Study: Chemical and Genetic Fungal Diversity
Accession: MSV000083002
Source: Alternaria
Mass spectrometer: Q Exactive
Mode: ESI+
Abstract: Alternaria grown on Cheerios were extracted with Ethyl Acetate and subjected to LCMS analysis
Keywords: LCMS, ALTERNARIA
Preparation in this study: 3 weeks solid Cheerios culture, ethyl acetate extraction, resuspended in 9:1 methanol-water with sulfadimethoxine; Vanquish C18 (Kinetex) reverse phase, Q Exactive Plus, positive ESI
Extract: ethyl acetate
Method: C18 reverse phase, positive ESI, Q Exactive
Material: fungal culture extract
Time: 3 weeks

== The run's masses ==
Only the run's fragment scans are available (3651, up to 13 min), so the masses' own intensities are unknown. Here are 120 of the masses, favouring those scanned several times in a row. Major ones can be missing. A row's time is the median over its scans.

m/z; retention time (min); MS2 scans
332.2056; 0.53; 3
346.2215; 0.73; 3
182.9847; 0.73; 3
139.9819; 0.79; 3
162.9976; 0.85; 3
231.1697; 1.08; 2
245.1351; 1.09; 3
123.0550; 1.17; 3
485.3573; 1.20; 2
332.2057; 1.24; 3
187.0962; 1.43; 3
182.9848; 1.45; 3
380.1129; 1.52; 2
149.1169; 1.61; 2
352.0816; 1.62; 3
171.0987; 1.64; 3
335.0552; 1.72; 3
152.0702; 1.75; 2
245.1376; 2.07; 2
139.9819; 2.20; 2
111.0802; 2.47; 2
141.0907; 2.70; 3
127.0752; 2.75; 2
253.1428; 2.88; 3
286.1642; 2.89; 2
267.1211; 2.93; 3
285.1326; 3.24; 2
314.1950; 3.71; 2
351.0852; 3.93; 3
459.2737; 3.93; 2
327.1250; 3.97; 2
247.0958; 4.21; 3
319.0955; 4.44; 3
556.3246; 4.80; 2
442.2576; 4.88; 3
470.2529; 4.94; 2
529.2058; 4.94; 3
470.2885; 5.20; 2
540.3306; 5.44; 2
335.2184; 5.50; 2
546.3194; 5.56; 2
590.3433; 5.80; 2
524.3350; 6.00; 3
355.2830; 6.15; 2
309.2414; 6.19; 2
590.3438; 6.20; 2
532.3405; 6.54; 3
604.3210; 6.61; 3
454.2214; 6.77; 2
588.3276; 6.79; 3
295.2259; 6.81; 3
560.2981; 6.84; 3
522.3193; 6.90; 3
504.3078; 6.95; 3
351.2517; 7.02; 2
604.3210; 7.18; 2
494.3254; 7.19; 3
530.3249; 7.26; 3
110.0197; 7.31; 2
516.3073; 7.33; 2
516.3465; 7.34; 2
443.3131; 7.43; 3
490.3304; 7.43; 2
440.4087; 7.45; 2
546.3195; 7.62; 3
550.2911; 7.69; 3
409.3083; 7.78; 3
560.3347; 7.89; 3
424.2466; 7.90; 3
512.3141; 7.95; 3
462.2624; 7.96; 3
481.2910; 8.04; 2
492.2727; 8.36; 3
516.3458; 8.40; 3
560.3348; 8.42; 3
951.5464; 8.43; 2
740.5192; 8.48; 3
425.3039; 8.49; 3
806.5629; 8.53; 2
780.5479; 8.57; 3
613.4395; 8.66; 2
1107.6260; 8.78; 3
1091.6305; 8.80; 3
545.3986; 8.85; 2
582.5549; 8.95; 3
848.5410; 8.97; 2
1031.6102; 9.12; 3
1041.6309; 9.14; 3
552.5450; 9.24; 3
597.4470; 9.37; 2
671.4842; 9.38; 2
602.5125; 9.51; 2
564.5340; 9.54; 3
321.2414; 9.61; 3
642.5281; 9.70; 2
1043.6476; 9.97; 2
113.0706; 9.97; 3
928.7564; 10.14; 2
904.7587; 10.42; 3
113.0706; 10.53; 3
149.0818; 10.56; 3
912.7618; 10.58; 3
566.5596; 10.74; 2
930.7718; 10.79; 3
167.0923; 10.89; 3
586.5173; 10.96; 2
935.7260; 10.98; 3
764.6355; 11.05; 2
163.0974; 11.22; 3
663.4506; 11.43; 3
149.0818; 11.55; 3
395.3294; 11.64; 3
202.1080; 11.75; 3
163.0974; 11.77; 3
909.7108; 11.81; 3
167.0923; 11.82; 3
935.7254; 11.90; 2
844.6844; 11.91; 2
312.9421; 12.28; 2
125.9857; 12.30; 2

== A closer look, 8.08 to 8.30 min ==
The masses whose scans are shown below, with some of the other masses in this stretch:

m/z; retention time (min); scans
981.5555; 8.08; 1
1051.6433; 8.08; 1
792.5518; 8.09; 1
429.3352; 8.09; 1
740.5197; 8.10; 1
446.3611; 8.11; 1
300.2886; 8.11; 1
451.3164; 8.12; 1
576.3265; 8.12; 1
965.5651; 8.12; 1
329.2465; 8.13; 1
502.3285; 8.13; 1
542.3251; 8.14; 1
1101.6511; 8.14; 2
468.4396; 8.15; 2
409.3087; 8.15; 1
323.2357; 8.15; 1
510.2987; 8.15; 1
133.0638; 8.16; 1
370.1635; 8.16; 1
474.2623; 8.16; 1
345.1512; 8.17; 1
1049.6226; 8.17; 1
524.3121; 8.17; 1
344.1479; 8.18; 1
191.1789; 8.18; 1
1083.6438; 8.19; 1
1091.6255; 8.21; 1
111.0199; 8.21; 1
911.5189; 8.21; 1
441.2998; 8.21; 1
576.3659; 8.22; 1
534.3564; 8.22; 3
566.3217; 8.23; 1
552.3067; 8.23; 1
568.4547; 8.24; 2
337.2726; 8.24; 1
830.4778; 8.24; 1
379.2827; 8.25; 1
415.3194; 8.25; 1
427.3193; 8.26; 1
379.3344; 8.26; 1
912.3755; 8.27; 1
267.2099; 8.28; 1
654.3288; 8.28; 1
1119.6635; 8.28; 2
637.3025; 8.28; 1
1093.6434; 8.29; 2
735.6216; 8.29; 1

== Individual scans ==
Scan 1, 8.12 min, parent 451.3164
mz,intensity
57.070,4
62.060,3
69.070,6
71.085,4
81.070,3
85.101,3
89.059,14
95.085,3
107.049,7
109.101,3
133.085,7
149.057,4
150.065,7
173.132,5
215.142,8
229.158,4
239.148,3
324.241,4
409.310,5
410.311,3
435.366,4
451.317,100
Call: Likely formula C28H44O3 ([M+Na]+, ion C28H44NaO3+).
Peak assignments:
- m/z 57.070 C4H9+
- m/z 69.070 C5H9+
- m/z 71.085 C5H11+
- m/z 81.070 C6H9+
- m/z 85.101 C6H13+
- m/z 95.085 C7H11+
- m/z 107.049 C7H7O+
- m/z 109.101 C8H13+
- m/z 149.057 C7H10NaO2+
- m/z 173.132 C13H17+
- m/z 215.142 C15H19O+
- m/z 229.158 C16H21O+
- m/z 324.241 C21H33NaO+•
- m/z 409.310 C28H41O2+
- m/z 451.317 precursor

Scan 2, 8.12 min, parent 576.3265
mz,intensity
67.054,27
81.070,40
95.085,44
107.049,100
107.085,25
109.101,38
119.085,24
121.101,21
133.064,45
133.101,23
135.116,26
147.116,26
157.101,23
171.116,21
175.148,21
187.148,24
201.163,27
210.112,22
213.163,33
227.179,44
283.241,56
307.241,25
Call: Formula candidates: C30H46N3O8+, score 0.55; C28H51NO9P+, score 0.16. If C30H46N3O8+: fragments: 307.241 C23H31+, 283.241 C21H31+, 227.179 C17H23+, 213.163 C16H21+, 210.112 C11H16NO3+, 201.163 C15H21+, 187.148 C14H19+, 175.148 C13H19+, 171.116 C13H15+, 157.101 C12H13+, 135.116 C10H15+, 133.064 C9H9O+, 119.085 C9H11+, 109.101 C8H13+, 107.085 C8H11+, 107.049 C7H7O+, 95.085 C7H11+, 81.070 C6H9+, 67.054 C5H7+. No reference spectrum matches.

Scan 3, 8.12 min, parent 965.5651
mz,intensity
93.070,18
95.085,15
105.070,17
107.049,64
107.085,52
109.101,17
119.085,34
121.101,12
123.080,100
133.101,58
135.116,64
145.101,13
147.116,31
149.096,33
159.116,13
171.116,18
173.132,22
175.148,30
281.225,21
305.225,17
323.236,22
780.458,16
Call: Small ions: 173.132 C13H17+, 171.116 C13H15+, 159.116 C12H15+, 149.096 C10H13O+, 145.101 C11H13+, 135.116 C10H15+, 123.080 C8H11O+, 119.085 C9H11+, 109.101 C8H13+, 107.085 C8H11+, 107.049 C7H7O+, 105.070 C8H9+, 95.085 C7H11+, 93.070 C7H9+. No confident formula. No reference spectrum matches.

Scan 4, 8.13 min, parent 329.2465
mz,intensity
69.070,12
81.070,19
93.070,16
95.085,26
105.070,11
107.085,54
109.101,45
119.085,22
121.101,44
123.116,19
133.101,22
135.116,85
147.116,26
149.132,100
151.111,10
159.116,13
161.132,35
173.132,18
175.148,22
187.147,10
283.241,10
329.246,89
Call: Composition C22H33O2+; not identified further.
Peak assignments:
- m/z 69.070 C5H9+
- m/z 81.070 C6H9+
- m/z 93.070 C7H9+
- m/z 95.085 C7H11+
- m/z 105.070 C8H9+
- m/z 107.085 C8H11+
- m/z 109.101 C8H13+
- m/z 119.085 C9H11+
- m/z 123.116 C9H15+
- m/z 135.116 C10H15+
- m/z 149.132 C11H17+
- m/z 151.111 C10H15O+
- m/z 159.116 C12H15+
- m/z 161.132 C12H17+
- m/z 173.132 C13H17+
- m/z 175.148 C13H19+
- m/z 187.147 C14H19+
- m/z 283.241 C21H31+ loss of CH2O2
- m/z 329.246 precursor

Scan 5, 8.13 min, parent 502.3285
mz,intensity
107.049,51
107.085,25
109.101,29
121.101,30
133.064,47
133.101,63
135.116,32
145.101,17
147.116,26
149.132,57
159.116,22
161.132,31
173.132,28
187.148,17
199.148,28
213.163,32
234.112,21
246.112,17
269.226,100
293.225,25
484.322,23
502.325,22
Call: Formula candidates: C26H49NO6P+, score 0.56; C33H44NO3+, score 0.37. The first would be C26H48NO6P as [M+H]+. If C26H49NO6P+: peaks explained: 269.226 C20H29+, 246.112 C14H16NO3+, 234.112 C13H16NO3+, 213.163 C16H21+, 199.148 C15H19+, 187.148 C14H19+, 173.132 C13H17+, 161.132 C12H17+, 159.116 C12H15+, 149.132 C11H17+, 145.101 C11H13+, 135.116 C10H15+, 133.064 C9H9O+, 109.101 C8H13+, 107.085 C8H11+, 107.049 C7H7O+. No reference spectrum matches.

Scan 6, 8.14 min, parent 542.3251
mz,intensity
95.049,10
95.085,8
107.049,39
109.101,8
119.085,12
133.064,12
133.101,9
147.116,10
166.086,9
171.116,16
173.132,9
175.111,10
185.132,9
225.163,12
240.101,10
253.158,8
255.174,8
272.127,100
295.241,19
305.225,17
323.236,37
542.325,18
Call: Best ion formula, uncertain: C35H44NO4+.
Peak assignments:
- m/z 95.049 C6H7O+
- m/z 95.085 C7H11+
- m/z 107.049 C7H7O+
- m/z 109.101 C8H13+
- m/z 119.085 C9H11+
- m/z 133.064 C9H9O+
- m/z 166.086 C9H12NO2+
- m/z 171.116 C13H15+
- m/z 173.132 C13H17+
- m/z 175.111 C12H15O+
- m/z 185.132 C14H17+
- m/z 225.163 C17H21+
- m/z 240.101 C15H14NO2+
- m/z 253.158 C18H21O+
- m/z 255.174 C18H23O+
- m/z 272.127 C16H18NO3+
- m/z 295.241 C22H31+
- m/z 305.225 C23H29+
- m/z 323.236 C23H31O+
- m/z 542.325 precursor

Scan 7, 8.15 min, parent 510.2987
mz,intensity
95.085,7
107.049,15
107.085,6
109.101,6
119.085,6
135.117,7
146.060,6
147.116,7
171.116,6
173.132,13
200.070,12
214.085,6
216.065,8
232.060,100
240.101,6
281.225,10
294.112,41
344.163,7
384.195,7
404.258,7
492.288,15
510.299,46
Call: Composition C34H40NO3+; not identified further. This ion alone may not settle the call.

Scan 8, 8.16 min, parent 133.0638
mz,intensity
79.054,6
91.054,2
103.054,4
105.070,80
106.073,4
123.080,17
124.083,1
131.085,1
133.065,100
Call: Composition C9H9O+; not identified further. Class: Benzene and substituted derivatives. Possibly formed in the source.
Peak assignments:
- m/z 79.054 C6H7+ loss of C3H2O
- m/z 103.054 C8H7+ loss of CH2O
- m/z 105.070 C8H9+ loss of CO
- m/z 133.065 precursor

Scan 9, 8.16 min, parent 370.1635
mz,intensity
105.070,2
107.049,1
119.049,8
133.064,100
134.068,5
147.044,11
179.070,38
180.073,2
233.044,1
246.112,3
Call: Best ion formula, uncertain: C21H24NO5+.
Peak assignments:
- m/z 119.049 C8H7O+
- m/z 133.064 C9H9O+
- m/z 147.044 C9H7O2+
- m/z 179.070 C10H11O3+

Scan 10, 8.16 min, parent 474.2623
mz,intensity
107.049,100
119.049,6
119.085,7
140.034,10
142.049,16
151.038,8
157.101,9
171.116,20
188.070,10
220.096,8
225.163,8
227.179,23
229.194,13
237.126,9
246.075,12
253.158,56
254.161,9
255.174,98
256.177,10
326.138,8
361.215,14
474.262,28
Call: Precursor ion composition C30H36NO4+; no structure assigned.
Peak assignments:
- m/z 107.049 C7H7O+
- m/z 119.049 C8H7O+
- m/z 119.085 C9H11+
- m/z 140.034 C6H6NO3+
- m/z 142.049 C6H8NO3+
- m/z 151.038 C8H7O3+
- m/z 157.101 C12H13+
- m/z 171.116 C13H15+
- m/z 188.070 C11H10NO2+
- m/z 220.096 C12H14NO3+
- m/z 225.163 C17H21+
- m/z 227.179 C17H23+
- m/z 229.194 C17H25+
- m/z 237.126 C17H17O+
- m/z 246.075 C13H12NO4+
- m/z 253.158 C18H21O+
- m/z 255.174 C18H23O+
- m/z 326.138 C19H20NO4+
- m/z 361.215 C25H29O2+
- m/z 474.262 precursor

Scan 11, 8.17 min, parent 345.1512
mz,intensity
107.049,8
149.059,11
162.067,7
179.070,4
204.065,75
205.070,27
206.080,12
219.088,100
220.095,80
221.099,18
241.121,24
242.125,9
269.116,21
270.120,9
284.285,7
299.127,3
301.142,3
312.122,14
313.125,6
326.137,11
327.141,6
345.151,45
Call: Likely formula C19H21NO5 ([M+H]+, ion C19H22NO5+). What was isolated is the M+1 isotope of that ion.

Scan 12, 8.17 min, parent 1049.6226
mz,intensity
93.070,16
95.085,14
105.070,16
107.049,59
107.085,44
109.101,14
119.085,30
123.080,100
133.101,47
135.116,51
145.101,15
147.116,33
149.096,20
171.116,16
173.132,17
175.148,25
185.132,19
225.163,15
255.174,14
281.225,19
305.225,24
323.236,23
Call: Small ions: 173.132 C13H17+, 171.116 C13H15+, 149.096 C10H13O+, 145.101 C11H13+, 135.116 C10H15+, 123.080 C8H11O+, 119.085 C9H11+, 109.101 C8H13+, 107.085 C8H11+, 107.049 C7H7O+, 105.070 C8H9+, 95.085 C7H11+, 93.070 C7H9+. No confident formula. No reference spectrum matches.

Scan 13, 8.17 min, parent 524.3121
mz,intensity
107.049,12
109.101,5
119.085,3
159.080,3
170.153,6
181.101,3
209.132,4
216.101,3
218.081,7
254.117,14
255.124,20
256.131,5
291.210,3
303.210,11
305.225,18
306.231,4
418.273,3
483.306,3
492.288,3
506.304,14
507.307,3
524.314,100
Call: Small ions: 170.153 C10H20NO+, 119.085 C9H11+, 109.101 C8H13+, 107.049 C7H7O+. Formula candidates: C27H46N3O5S+, score 0.15. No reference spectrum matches.

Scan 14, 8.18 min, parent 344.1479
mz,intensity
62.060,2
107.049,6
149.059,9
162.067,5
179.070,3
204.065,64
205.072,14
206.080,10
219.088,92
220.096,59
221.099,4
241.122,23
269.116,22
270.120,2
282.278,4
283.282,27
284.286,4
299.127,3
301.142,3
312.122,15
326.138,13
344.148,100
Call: Composition C19H22NO5+; not identified further.
Peak assignments:
- m/z 107.049 C7H7O+
- m/z 149.059 C9H9O2+
- m/z 204.065 C11H10NO3+
- m/z 205.072 C11H11NO3+•
- m/z 206.080 C11H12NO3+
- m/z 219.088 C12H13NO3+•
- m/z 220.096 C12H14NO3+
- m/z 241.122 C16H17O2+
- m/z 269.116 C17H17O3+ loss of C2H5NO2
- m/z 312.122 C18H18NO4+ loss of CH4O
- m/z 326.138 C19H20NO4+ loss of H2O
- m/z 344.148 precursor

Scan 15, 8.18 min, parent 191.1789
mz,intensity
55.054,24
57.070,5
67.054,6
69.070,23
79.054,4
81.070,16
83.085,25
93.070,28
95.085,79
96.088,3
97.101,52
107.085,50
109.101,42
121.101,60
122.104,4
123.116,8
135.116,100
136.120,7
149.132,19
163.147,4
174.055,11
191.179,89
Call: Composition C14H23+; not identified further.
Peak assignments:
- m/z 55.054 C4H7+
- m/z 57.070 C4H9+
- m/z 67.054 C5H7+
- m/z 69.070 C5H9+
- m/z 79.054 C6H7+
- m/z 81.070 C6H9+
- m/z 83.085 C6H11+
- m/z 93.070 C7H9+ loss of C7H14
- m/z 95.085 C7H11+ loss of C7H12
- m/z 97.101 C7H13+ loss of C7H10
- m/z 107.085 C8H11+ loss of C6H12
- m/z 109.101 C8H13+ loss of C6H10
- m/z 123.116 C9H15+ loss of C5H8
- m/z 135.116 C10H15+ loss of C4H8
- m/z 149.132 C11H17+ loss of C3H6
- m/z 191.179 precursor

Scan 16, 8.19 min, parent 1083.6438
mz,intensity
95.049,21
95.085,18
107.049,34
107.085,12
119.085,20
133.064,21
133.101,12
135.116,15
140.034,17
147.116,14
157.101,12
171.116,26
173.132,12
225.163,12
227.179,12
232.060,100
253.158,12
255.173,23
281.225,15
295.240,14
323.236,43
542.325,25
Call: Small ions: 173.132 C13H17+, 171.116 C13H15+, 157.101 C12H13+, 140.034 C6H6NO3+, 135.116 C10H15+, 119.085 C9H11+, 107.085 C8H11+, 107.049 C7H7O+, 95.085 C7H11+, 95.049 C6H7O+. No confident formula. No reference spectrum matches.

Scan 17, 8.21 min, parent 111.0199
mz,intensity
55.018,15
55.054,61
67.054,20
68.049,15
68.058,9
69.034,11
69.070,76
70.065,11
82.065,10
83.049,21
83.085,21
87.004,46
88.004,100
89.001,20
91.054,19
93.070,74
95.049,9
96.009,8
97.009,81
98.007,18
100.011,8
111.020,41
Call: Small ions: 55.018 C3H3O+. No confident formula. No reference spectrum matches.

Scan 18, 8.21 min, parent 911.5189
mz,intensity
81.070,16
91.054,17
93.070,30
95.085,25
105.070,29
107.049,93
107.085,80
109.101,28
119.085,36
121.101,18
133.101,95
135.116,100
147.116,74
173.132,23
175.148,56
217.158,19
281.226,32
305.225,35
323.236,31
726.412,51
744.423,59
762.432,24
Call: Small ions: 173.132 C13H17+, 135.116 C10H15+, 119.085 C9H11+, 109.101 C8H13+, 107.085 C8H11+, 107.049 C7H7O+, 105.070 C8H9+, 95.085 C7H11+, 93.070 C7H9+, 91.054 C7H7+, 81.070 C6H9+. No confident formula. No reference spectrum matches.

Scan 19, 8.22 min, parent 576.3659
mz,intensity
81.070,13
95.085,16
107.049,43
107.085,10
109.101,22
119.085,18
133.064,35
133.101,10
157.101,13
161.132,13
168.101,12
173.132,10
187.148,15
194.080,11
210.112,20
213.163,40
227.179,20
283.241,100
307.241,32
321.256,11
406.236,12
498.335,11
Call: Formula candidates: C36H50NO5+, score 0.67. If C36H50NO5+: assigned ions: 498.335 C34H44NO2+, 406.236 C26H32NO3+, 321.256 C24H33+, 307.241 C23H31+, 283.241 C21H31+, 227.179 C17H23+, 213.163 C16H21+, 210.112 C11H16NO3+, 194.080 C10H12NO3+, 187.148 C14H19+, 173.132 C13H17+, 168.101 C9H14NO2+, 161.132 C12H17+, 157.101 C12H13+, 133.064 C9H9O+, 119.085 C9H11+, 109.101 C8H13+, 107.085 C8H11+, 107.049 C7H7O+, 95.085 C7H11+, 81.070 C6H9+. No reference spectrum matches.

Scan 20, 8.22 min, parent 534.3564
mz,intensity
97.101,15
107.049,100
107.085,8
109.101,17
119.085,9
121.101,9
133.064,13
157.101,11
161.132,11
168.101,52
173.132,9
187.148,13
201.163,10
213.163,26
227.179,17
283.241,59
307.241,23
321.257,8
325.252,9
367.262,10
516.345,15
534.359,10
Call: The ion is best explained as C34H48NO4+.
Peak assignments:
- m/z 97.101 C7H13+
- m/z 107.049 C7H7O+
- m/z 107.085 C8H11+
- m/z 109.101 C8H13+
- m/z 119.085 C9H11+
- m/z 133.064 C9H9O+
- m/z 157.101 C12H13+
- m/z 161.132 C12H17+
- m/z 168.101 C9H14NO2+
- m/z 173.132 C13H17+
- m/z 187.148 C14H19+
- m/z 201.163 C15H21+
- m/z 213.163 C16H21+
- m/z 227.179 C17H23+
- m/z 283.241 C21H31+
- m/z 307.241 C23H31+
- m/z 321.257 C24H33+
- m/z 325.252 C23H33O+
- m/z 367.262 C25H35O2+
- m/z 516.345 C34H46NO3+ loss of H2O
- m/z 534.359 precursor

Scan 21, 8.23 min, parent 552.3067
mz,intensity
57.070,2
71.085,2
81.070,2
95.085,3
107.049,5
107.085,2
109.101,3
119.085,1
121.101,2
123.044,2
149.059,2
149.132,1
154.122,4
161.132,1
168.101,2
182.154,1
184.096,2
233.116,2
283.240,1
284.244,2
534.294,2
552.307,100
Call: Small ions: 161.132 C12H17+, 154.122 C9H16NO+, 149.132 C11H17+, 123.044 C7H7O2+, 119.085 C9H11+, 109.101 C8H13+, 107.085 C8H11+, 107.049 C7H7O+, 95.085 C7H11+, 81.070 C6H9+, 71.085 C5H11+, 57.070 C4H9+. No confident formula. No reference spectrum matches.

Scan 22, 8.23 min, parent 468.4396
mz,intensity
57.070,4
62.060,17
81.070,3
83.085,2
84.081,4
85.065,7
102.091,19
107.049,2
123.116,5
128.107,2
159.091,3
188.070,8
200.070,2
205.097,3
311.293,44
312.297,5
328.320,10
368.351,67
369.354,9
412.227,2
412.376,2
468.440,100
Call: [M+H]+ of C29H57NO3; probably CCCCCCCCCCCCCCCCCC(=O)OCCN1C(C)(C)CC(O)CC1(C)C or a near isomer.
Peak assignments:
- m/z 57.070 C4H9+
- m/z 62.060 C2H8NO+
- m/z 81.070 C6H9+
- m/z 84.081 C5H10N+
- m/z 85.065 C5H9O+
- m/z 102.091 C5H12NO+
- m/z 123.116 C9H15+
- m/z 311.293 C20H39O2+
- m/z 328.320 C20H42NO2+
- m/z 368.351 C23H46NO2+
- m/z 468.440 precursor

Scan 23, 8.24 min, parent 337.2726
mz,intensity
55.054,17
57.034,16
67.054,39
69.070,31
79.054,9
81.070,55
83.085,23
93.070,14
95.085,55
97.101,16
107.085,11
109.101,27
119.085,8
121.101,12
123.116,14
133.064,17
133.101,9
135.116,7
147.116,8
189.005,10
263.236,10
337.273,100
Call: Tentatively the lipid MG 18:2 (C21H38O4, [M+H-H2O]+).
Peak assignments:
- m/z 55.054 C4H7+
- m/z 57.034 C3H5O+
- m/z 67.054 C5H7+
- m/z 69.070 C5H9+
- m/z 79.054 C6H7+
- m/z 81.070 C6H9+
- m/z 83.085 C6H11+
- m/z 93.070 C7H9+
- m/z 95.085 C7H11+
- m/z 97.101 C7H13+
- m/z 107.085 C8H11+
- m/z 109.101 C8H13+
- m/z 119.085 C9H11+
- m/z 123.116 C9H15+
- m/z 133.064 C9H9O+
- m/z 135.116 C10H15+
- m/z 263.236 C18H31O+ loss of C3H6O2
- m/z 337.273 precursor

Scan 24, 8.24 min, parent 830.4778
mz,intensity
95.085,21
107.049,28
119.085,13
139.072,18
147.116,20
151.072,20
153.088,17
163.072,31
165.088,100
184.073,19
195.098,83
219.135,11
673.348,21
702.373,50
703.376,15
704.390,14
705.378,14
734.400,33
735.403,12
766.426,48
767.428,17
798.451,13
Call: Precursor loses CH4O to 798.451. Small ions: 119.085 C9H11+, 107.049 C7H7O+, 95.085 C7H11+. No confident formula. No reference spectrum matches.

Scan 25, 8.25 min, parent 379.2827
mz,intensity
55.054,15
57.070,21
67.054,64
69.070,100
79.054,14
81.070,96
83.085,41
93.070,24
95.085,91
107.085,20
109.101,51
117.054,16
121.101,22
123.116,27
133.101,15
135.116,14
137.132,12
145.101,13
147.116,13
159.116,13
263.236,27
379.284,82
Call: Composition C23H39O4+; not identified further.
Peak assignments:
- m/z 55.054 C4H7+
- m/z 57.070 C4H9+
- m/z 67.054 C5H7+
- m/z 69.070 C5H9+
- m/z 79.054 C6H7+
- m/z 81.070 C6H9+
- m/z 83.085 C6H11+
- m/z 93.070 C7H9+
- m/z 95.085 C7H11+
- m/z 107.085 C8H11+
- m/z 109.101 C8H13+
- m/z 117.054 C5H9O3+
- m/z 123.116 C9H15+
- m/z 135.116 C10H15+
- m/z 137.132 C10H17+
- m/z 145.101 C11H13+
- m/z 159.116 C12H15+
- m/z 263.236 C18H31O+
- m/z 379.284 precursor

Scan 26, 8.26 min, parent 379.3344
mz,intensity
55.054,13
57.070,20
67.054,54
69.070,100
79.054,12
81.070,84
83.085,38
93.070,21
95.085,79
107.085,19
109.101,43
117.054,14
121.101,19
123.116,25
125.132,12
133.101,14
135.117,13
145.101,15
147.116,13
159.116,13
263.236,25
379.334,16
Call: Best ion formula, uncertain: C28H43+.
Peak assignments:
- m/z 55.054 C4H7+
- m/z 57.070 C4H9+
- m/z 67.054 C5H7+
- m/z 69.070 C5H9+
- m/z 79.054 C6H7+
- m/z 81.070 C6H9+
- m/z 83.085 C6H11+
- m/z 93.070 C7H9+
- m/z 95.085 C7H11+
- m/z 107.085 C8H11+
- m/z 109.101 C8H13+
- m/z 123.116 C9H15+
- m/z 125.132 C9H17+
- m/z 135.117 C10H15+
- m/z 145.101 C11H13+
- m/z 159.116 C12H15+
- m/z 379.334 precursor

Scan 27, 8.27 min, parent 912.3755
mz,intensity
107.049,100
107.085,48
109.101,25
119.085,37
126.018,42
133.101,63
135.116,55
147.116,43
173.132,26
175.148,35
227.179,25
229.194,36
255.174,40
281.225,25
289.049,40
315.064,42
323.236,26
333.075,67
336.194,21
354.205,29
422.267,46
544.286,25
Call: Small ions: 173.132 C13H17+, 135.116 C10H15+, 126.018 C5H4NO3+, 119.085 C9H11+, 109.101 C8H13+, 107.085 C8H11+, 107.049 C7H7O+. No confident formula. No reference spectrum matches.

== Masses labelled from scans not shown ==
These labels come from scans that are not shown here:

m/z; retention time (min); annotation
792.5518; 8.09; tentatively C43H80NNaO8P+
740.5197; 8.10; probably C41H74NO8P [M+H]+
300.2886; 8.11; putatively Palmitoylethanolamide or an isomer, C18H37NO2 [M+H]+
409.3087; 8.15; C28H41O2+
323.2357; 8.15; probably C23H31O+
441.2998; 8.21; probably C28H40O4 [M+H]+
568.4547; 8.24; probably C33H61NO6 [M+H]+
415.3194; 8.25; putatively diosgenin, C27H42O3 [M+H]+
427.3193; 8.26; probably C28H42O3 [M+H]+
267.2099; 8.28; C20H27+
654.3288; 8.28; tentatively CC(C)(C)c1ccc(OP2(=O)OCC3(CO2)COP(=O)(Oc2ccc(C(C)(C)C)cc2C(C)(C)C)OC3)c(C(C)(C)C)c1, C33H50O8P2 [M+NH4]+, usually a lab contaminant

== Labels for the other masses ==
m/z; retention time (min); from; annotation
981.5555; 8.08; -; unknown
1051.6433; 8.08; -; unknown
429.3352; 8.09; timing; probably [M+H]+ of the molecule that gives 451.3164 (C28H44O3)
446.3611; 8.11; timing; probably [M+NH4]+ of the molecule that gives 451.3164 (C28H44O3)
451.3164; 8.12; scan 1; probably C28H44O3 [M+Na]+
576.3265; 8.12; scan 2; unknown
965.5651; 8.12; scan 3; unknown
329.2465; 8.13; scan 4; C22H33O2+
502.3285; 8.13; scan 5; unknown
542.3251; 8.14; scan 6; tentatively C35H44NO4+
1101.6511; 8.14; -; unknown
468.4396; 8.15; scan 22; likely CCCCCCCCCCCCCCCCCC(=O)OCCN1C(C)(C)CC(O)CC1(C)C or an isomer, C29H57NO3 [M+H]+, usually a lab contaminant
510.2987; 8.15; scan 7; probably C34H40NO3+
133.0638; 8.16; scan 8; C9H9O+
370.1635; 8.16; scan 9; tentatively C21H24NO5+
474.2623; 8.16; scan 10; C30H36NO4+
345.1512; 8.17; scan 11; perhaps an isotope peak of C19H22NO5+
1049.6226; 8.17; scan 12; unknown
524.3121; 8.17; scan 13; unknown
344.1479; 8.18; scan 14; C19H22NO5+
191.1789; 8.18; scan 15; C14H23+
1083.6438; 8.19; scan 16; unknown
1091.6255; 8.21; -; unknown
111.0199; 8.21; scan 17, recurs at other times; unknown (perhaps background, or a peak's tail)
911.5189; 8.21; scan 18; unknown
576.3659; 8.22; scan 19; unknown
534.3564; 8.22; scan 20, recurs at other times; C34H48NO4+ (perhaps background, or a peak's tail)
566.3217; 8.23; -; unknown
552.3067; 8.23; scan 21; unknown
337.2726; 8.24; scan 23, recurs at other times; tentatively MG 18:2, C21H38O4 [M+H-H2O]+ (perhaps background, or a peak's tail)
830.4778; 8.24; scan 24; unknown
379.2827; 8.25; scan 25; C23H39O4+
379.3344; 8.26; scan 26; tentatively C28H43+
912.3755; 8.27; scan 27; unknown
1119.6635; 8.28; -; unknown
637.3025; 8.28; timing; probably [M+H]+ of the molecule that gives 654.3288 (C33H50O8P2), usually a lab contaminant
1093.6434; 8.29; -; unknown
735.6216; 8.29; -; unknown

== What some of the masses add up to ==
- At 8.12 min, 3 masses probably come from one molecule, C28H44O3: 451.3164 [M+Na]+, 429.3352 [M+H]+ and 446.3611 [M+NH4]+.
- At 8.28 min, 2 masses probably come from one molecule, tentatively CC(C)(C)c1ccc(OP2(=O)OCC3(CO2)COP(=O)(Oc2ccc(C(C)(C)C)cc2C(C)(C)C)OC3)c(C(C)(C)C)c1 (C33H50O8P2), usually a lab contaminant: 654.3288 [M+NH4]+ and 637.3025 [M+H]+.